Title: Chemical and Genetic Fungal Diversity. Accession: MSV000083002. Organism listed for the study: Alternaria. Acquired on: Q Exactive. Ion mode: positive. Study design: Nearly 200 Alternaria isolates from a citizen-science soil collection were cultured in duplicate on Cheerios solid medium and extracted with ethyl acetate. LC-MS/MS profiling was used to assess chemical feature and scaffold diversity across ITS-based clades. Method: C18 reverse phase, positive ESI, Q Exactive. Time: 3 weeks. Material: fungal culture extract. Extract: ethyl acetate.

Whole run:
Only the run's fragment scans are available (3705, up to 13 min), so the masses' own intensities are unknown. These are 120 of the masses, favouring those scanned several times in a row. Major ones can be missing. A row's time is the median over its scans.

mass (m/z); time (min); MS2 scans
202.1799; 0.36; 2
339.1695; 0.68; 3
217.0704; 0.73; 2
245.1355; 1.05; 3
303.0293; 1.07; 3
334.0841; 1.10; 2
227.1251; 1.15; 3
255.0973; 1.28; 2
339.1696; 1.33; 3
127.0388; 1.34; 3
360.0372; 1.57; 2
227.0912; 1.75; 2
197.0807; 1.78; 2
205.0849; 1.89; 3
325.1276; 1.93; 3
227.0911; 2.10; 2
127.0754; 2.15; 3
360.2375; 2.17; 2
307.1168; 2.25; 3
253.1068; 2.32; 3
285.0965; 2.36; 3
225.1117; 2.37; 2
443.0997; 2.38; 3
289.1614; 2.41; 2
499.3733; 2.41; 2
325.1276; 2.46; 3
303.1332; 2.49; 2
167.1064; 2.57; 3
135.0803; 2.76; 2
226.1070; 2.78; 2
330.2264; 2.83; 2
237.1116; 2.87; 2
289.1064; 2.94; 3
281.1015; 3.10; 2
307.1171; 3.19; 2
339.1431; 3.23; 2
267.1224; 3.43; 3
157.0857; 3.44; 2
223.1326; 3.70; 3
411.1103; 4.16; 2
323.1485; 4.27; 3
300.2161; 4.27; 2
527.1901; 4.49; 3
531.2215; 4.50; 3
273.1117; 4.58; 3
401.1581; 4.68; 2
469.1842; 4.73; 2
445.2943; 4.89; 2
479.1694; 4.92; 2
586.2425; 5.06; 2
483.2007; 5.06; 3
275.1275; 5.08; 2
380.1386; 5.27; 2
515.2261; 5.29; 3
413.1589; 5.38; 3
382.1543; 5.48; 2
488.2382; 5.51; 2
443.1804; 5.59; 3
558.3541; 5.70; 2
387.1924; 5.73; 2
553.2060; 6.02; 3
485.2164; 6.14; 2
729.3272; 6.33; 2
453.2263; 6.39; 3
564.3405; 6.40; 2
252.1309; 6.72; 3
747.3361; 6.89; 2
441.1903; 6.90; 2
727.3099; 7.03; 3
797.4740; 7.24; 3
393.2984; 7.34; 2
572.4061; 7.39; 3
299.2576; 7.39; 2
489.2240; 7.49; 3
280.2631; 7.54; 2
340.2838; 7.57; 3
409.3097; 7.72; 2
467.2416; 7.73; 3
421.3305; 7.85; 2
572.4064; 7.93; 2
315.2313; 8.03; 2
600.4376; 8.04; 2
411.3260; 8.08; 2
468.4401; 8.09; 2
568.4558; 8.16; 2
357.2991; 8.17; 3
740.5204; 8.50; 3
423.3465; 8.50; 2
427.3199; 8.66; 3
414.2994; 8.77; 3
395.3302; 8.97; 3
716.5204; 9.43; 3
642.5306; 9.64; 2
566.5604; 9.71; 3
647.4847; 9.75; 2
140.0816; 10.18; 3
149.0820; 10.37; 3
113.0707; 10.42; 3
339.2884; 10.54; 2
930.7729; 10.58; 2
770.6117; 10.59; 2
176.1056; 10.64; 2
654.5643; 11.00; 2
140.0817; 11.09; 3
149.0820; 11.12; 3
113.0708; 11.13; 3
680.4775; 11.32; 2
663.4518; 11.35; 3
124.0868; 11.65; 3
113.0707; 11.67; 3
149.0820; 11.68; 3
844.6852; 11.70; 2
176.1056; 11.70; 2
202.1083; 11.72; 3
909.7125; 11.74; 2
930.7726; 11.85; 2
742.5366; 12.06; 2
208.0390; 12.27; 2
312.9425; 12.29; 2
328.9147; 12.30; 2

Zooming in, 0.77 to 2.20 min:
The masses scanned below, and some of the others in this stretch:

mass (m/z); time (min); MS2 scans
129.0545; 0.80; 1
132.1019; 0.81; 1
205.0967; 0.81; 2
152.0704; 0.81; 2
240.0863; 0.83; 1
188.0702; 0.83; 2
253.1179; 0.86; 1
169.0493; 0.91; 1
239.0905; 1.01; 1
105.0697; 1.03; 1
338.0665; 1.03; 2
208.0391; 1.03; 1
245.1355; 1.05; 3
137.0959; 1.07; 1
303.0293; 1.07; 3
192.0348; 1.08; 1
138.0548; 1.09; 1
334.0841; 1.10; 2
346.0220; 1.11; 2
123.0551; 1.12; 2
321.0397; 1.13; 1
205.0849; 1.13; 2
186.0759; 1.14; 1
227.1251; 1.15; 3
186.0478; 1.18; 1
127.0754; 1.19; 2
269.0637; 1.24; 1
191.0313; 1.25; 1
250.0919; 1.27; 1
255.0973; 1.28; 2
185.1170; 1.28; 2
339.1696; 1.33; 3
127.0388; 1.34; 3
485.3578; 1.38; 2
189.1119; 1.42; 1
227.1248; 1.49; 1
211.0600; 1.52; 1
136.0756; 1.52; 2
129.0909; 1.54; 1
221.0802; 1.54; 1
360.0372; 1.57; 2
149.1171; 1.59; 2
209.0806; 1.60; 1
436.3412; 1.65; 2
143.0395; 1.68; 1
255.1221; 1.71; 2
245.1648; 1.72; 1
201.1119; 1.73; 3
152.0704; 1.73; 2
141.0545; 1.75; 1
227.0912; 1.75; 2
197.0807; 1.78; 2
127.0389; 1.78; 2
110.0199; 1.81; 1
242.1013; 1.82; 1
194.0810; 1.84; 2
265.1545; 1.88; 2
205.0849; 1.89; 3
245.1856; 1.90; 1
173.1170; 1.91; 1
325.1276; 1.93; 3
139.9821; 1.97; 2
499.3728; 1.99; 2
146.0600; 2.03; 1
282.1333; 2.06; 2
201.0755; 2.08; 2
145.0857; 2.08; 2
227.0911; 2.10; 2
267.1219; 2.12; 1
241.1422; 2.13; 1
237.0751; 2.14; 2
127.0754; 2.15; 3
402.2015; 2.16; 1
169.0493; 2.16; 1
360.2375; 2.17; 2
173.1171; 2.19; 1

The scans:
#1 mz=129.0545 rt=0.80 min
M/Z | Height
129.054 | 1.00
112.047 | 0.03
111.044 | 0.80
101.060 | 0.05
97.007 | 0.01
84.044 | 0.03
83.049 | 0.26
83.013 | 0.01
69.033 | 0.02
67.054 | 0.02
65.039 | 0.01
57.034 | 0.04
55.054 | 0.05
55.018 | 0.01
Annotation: Assigned product ions: 111.044 C6H7O2+, 101.060 C5H9O2+, 83.049 C5H7O+, 57.034 C3H5O+, 55.054 C4H7+. Composition C6H9O3+; not identified further. Confidence 1.00.

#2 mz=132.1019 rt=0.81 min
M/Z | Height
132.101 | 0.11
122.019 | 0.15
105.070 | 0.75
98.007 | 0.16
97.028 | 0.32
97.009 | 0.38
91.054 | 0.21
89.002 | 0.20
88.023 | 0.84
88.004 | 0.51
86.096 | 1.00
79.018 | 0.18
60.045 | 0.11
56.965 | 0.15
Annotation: Neutral losses: CH2O2 to 86.096. Tentatively Leucine, CC(C)CC(N)C(=O)O or a related isomer (C6H13NO2, [M+H]+). Some main peaks are unassigned, so the spectrum may be mixed.

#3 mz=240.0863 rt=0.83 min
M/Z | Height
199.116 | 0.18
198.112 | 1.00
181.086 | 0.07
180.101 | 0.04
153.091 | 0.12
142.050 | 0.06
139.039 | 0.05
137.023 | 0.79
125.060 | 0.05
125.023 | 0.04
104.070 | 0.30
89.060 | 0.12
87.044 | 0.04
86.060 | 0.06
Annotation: By mass alone: 153.091 C9H13O2+, 142.050 C6H8NO3+, 104.070 C4H10NO2+, 89.060 C4H9O2+, 86.060 C4H8NO+.

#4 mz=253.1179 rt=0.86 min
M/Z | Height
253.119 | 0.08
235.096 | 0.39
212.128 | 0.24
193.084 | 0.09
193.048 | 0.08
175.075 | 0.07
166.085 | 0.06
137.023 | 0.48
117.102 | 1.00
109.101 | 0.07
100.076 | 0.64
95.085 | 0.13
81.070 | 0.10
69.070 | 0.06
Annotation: Fragments: 137.023 C7H5O3+, 117.102 C5H13N2O+, 109.101 C8H13+, 100.076 C5H10NO+, 95.085 C7H11+, 81.070 C6H9+. Likely formula C12H16N2O4 ([M+H]+, ion C12H17N2O4+). Confidence 0.95.

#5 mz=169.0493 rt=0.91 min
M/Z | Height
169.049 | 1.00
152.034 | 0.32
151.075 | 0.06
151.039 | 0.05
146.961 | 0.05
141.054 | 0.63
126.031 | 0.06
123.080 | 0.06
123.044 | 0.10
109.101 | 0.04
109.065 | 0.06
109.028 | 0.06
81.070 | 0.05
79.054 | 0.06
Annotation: Likely formula C8H8O4 ([M+H]+, ion C8H9O4+). Confidence 0.90.
Ranked candidates for C8H8O4 [M+H]+:
- 2,6-Dimethoxyquinone, COC1=CC(=O)C=C(OC)C1=O (0.09)
- 3-methoxy-6-methylcyclohex-5-ene-1,2,4-trione, COC1C(=O)C=C(C)C(=O)C1=O (0.06)
- none of these (0.85)

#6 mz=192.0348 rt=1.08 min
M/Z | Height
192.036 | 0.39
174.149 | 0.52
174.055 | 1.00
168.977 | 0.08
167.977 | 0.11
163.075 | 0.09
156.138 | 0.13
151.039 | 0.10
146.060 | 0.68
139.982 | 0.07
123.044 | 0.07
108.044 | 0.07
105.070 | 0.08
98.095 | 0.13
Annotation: Unknown.

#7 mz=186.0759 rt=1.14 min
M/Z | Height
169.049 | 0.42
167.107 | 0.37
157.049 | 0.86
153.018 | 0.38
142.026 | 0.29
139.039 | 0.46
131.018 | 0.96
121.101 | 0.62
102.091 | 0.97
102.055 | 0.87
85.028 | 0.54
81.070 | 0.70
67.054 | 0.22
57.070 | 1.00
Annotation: Composition C8H12NO4+; not identified further. Confidence 0.93.

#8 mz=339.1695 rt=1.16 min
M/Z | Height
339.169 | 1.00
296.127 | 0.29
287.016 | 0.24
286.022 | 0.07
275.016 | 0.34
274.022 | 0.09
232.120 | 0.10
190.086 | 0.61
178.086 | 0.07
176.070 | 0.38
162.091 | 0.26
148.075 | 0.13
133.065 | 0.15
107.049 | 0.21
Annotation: Fragments: 296.127 C18H18NO3+, 190.086 C11H12NO2+, 176.070 C10H10NO2+. Likely formula C20H22N2O3 ([M+H]+, ion C20H23N2O3+). Confidence 0.93.

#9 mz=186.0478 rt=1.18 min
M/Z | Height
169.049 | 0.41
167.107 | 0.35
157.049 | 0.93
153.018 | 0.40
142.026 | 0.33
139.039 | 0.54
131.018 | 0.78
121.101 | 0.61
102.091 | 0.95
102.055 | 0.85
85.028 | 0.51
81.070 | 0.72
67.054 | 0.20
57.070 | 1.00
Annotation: No annotation.

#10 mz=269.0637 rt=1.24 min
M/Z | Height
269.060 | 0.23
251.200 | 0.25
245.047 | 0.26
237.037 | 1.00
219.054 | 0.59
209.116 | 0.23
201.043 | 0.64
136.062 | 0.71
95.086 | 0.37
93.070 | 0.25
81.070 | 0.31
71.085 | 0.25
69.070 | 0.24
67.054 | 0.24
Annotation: Neutral losses: CH4O to 237.037. By mass alone: 136.062 C5H6N5+, 95.086 C7H11+, 93.070 C7H9+, 81.070 C6H9+, 71.085 C5H11+. Possible markers: 136.062 (protonated adenine).

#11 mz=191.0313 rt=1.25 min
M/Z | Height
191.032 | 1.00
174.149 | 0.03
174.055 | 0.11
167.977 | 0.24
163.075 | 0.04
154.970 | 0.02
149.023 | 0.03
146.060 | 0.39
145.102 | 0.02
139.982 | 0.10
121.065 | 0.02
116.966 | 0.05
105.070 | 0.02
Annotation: Composition C8H8NaO4+; not identified further. This ion alone may not settle the call.

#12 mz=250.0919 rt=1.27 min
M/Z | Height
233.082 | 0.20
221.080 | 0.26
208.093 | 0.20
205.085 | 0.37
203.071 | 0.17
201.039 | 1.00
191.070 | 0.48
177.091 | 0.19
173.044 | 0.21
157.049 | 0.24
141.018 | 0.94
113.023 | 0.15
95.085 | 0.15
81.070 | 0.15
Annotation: Fragment formulas: 201.039 C8H9O6+, 141.018 C6H5O4+. Ion formula probably C9H16NO7+. Confidence 0.57.

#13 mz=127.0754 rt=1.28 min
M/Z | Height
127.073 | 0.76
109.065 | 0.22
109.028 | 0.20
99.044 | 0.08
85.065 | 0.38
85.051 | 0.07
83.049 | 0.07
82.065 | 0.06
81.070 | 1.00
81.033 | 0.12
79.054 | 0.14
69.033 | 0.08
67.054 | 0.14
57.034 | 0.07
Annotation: Composition C7H11O2+; not identified further. Confidence 1.00.

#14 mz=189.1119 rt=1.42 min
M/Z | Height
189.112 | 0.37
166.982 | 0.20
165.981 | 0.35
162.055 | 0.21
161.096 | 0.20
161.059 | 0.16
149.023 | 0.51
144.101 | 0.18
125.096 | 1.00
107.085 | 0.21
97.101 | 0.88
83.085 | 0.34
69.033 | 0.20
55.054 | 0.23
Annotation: Likely formula C9H16O4 ([M+H]+, ion C9H17O4+). Confidence 0.95.

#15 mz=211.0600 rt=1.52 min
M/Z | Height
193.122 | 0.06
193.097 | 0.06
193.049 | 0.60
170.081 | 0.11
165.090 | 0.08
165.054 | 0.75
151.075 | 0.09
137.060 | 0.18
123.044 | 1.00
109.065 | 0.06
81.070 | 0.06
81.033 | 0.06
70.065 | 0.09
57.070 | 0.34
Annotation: Assigned product ions: 193.049 C10H9O4+, 165.054 C9H9O3+, 137.060 C8H9O2+, 123.044 C7H7O2+. Likely formula C10H10O5 ([M+H]+, ion C10H11O5+). Confidence 0.97.

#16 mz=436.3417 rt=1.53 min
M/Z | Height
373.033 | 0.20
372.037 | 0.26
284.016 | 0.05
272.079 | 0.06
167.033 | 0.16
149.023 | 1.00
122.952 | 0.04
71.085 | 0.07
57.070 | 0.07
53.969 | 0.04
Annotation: Likely formula C26H42O4 ([M+NH4]+, ion C26H46NO4+). Confidence 0.97. Class: Benzene and substituted derivatives.

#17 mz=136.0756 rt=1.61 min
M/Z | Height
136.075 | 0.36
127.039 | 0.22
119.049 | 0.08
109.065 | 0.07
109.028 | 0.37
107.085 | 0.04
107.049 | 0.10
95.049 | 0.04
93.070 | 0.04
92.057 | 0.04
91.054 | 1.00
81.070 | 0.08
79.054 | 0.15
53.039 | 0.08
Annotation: Fragments: 107.049 C7H7O+, 91.054 C7H7+, 79.054 C6H7+, 53.039 C4H5+. Composition C8H10NO+; not identified further. Confidence 1.00.

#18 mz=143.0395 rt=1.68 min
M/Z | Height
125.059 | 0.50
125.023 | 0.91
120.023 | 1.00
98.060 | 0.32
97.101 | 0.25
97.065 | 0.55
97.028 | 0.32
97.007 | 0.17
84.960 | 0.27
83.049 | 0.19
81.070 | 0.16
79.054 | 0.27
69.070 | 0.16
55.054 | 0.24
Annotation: By mass alone: 98.060 C5H8NO+, 97.065 C6H9O+, 83.049 C5H7O+, 79.054 C6H7+, 69.070 C5H9+.

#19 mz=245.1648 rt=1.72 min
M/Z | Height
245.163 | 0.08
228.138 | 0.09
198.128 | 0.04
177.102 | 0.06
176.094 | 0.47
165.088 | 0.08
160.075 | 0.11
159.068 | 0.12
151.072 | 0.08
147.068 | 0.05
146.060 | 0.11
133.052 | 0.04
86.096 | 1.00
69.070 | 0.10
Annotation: Ion formula probably C15H21N2O+. Confidence 0.78.

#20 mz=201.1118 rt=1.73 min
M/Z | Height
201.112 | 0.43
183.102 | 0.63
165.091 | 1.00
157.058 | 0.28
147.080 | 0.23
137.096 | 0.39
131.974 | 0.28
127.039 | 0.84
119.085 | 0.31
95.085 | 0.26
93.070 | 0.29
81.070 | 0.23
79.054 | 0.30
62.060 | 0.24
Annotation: Neutral losses: H2O to 183.102, 2 H2O to 165.091, 3 H2O to 147.080, CH2O2 + H2O to 137.096. Assigned ions: 165.091 C10H13O2+, 127.039 C6H7O3+. Likely formula C10H16O4 ([M+H]+, ion C10H17O4+). Confidence 0.82.

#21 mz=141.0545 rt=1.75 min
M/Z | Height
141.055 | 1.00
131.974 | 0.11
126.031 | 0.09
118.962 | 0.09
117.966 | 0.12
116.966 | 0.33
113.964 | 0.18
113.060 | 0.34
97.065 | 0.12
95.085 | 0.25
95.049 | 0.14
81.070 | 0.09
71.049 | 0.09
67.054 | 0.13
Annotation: Neutral losses: CO to 113.060, CO2 to 97.065, CH2O2 to 95.049, C2H2O3 to 67.054. Likely formula C7H8O3 ([M+H]+, ion C7H9O3+). Confidence 0.74.

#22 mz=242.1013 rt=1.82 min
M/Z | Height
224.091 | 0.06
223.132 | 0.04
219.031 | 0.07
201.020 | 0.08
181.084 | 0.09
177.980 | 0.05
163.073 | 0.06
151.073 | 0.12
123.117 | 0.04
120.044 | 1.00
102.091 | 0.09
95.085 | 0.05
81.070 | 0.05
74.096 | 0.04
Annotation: By mass alone: 102.091 C5H12NO+, 95.085 C7H11+. Ranked ion formulas (unconfirmed): C11H16NO5+ 0.69. The first would be C11H15NO5 as [M+H]+.

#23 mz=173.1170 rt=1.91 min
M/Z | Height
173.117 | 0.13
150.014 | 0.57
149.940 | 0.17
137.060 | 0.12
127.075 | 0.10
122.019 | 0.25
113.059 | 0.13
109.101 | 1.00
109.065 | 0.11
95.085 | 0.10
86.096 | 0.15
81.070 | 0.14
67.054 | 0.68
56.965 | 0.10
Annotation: Neutral losses: C2H6O to 127.075, CH2O2 + H2O to 109.101. By mass alone: 127.075 C7H11O2+, 113.059 C6H9O2+, 109.101 C8H13+, 81.070 C6H9+, 67.054 C5H7+.

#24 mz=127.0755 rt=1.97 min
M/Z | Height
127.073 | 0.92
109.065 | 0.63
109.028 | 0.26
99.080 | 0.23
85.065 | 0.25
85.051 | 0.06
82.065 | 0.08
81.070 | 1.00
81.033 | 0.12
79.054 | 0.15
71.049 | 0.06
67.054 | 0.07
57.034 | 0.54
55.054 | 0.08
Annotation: Likely formula C7H10O2 ([M+H]+, ion C7H11O2+). Confidence 0.87.

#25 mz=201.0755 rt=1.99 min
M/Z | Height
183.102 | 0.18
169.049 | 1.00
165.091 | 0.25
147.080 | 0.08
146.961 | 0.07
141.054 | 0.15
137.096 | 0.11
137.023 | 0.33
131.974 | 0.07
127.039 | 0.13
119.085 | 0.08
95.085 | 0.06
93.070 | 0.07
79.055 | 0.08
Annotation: Likely formula C9H12O5 ([M+H]+, ion C9H13O5+). Confidence 0.96.

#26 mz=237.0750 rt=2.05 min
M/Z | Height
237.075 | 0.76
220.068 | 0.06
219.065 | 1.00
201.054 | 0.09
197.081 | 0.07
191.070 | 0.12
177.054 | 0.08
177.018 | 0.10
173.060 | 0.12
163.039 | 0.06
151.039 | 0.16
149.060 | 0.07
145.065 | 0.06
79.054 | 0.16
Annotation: Peaks explained: 219.065 C12H11O4+, 151.039 C8H7O3+, 79.054 C6H7+. Composition C12H13O5+; not identified further. Confidence 1.00.

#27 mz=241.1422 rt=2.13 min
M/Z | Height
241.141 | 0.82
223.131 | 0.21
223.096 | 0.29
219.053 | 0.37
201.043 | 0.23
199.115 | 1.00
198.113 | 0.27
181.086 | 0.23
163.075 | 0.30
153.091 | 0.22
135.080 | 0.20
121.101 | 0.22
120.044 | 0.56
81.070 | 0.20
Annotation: Neutral losses: H2O to 223.131. By mass alone: 135.080 C9H11O+, 121.101 C9H13+, 81.070 C6H9+.

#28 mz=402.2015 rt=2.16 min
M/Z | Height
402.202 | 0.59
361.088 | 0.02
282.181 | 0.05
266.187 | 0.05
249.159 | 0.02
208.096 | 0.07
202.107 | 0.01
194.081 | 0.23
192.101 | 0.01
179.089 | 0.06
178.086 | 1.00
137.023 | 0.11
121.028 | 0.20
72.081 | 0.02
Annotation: Ion formula probably C21H28N3O5+. Confidence 0.70. Class: Benzene and substituted derivatives.

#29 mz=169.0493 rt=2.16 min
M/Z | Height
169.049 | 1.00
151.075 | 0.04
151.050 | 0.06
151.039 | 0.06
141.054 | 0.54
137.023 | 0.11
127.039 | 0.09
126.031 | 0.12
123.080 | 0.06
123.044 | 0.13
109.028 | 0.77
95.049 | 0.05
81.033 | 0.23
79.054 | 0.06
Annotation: Composition C8H9O4+; not identified further. Confidence 1.00.

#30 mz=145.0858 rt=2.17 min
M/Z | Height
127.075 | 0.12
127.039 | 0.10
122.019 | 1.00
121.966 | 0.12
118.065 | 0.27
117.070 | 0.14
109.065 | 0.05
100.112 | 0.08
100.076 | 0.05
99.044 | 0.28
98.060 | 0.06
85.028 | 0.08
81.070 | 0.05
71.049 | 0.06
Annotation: Neutral losses: H2O to 127.075, C2H6O to 99.044. Likely formula C7H12O3 ([M+H]+, ion C7H13O3+). Some main peaks are unassigned, so the spectrum may be mixed.

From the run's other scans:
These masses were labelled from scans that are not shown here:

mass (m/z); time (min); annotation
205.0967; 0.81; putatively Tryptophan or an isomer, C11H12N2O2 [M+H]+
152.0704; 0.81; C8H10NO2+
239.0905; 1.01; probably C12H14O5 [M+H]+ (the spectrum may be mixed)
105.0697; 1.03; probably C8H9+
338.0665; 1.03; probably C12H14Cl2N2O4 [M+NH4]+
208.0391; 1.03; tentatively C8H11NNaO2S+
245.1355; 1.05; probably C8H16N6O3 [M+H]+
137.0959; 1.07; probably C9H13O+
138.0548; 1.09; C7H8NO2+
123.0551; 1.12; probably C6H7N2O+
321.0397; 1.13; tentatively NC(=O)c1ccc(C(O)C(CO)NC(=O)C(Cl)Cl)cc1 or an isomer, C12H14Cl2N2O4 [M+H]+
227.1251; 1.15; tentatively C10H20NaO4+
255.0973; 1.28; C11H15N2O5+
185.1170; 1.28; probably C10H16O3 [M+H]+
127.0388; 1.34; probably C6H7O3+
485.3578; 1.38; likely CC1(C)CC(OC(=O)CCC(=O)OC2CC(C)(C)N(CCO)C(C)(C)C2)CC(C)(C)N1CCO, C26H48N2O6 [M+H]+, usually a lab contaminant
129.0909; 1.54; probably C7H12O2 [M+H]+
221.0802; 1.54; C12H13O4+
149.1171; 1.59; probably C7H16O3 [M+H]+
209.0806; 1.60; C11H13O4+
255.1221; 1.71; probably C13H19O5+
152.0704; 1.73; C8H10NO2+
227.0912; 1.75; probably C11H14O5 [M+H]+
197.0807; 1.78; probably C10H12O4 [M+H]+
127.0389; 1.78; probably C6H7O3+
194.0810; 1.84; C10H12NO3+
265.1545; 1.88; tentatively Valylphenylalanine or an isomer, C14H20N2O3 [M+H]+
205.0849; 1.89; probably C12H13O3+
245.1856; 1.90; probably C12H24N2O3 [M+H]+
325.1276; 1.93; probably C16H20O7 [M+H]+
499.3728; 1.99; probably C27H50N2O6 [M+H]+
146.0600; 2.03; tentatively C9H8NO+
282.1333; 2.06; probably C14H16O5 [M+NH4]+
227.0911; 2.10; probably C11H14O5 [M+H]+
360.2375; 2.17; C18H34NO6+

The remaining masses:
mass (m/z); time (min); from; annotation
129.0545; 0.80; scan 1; C6H9O3+
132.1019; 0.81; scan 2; tentatively Leucine or an isomer, C6H13NO2 [M+H]+ (the spectrum may be mixed)
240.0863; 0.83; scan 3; unknown
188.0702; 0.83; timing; probably [M+H-NH3]+ of the molecule that gives 205.0967 (putatively Tryptophan or an isomer)
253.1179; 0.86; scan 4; probably C12H16N2O4 [M+H]+
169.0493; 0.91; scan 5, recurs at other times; probably C8H8O4 [M+H]+ (perhaps background, or a peak's tail)
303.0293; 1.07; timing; probably [M+H-H2O]+ of the molecule that gives 321.0397 (tentatively NC(=O)c1ccc(C(O)C(CO)NC(=O)C(Cl)Cl)cc1 or an isomer)
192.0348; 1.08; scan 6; unknown
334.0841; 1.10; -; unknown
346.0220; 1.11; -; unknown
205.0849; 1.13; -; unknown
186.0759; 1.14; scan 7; C8H12NO4+
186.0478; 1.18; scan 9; unknown
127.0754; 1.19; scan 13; C7H11O2+
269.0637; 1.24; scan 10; unknown
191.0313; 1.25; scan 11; probably C8H8NaO4+
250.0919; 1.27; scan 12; tentatively C9H16NO7+
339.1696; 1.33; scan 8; probably C20H22N2O3 [M+H]+
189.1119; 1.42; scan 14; probably C9H16O4 [M+H]+
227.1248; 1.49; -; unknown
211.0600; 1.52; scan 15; probably C10H10O5 [M+H]+
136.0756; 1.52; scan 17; C8H10NO+
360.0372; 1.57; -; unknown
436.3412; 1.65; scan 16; probably C26H42O4 [M+NH4]+
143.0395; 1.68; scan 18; unknown
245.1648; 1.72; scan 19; tentatively C15H21N2O+
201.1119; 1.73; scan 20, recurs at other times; probably C10H16O4 [M+H]+ (perhaps background, or a peak's tail)
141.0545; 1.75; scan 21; probably C7H8O3 [M+H]+
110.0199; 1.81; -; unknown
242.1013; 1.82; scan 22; unknown
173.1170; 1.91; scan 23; unknown
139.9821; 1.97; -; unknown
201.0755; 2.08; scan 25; probably C9H12O5 [M+H]+
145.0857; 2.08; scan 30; probably C7H12O3 [M+H]+ (the spectrum may be mixed)
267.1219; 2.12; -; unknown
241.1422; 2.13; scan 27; unknown
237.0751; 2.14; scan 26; C12H13O5+
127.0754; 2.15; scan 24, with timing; probably [M+H-H2O]+ of the molecule that gives 145.0857 (C7H12O3)
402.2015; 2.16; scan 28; tentatively C21H28N3O5+
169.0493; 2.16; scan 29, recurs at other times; C8H9O4+ (perhaps background, or a peak's tail)
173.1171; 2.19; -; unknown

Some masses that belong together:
- At 0.81 min, 2 masses probably come from one molecule, putatively Tryptophan or an isomer (C11H12N2O2): 205.0967 [M+H]+ and 188.0702 [M+H-NH3]+.
- At 1.13 min, 2 masses probably come from one molecule, tentatively NC(=O)c1ccc(C(O)C(CO)NC(=O)C(Cl)Cl)cc1 or an isomer (C12H14Cl2N2O4): 321.0397 [M+H]+ and 303.0293 [M+H-H2O]+.
- At 2.08 min, 2 masses probably come from one molecule, C7H12O3: 145.0857 [M+H]+ and 127.0754 [M+H-H2O]+.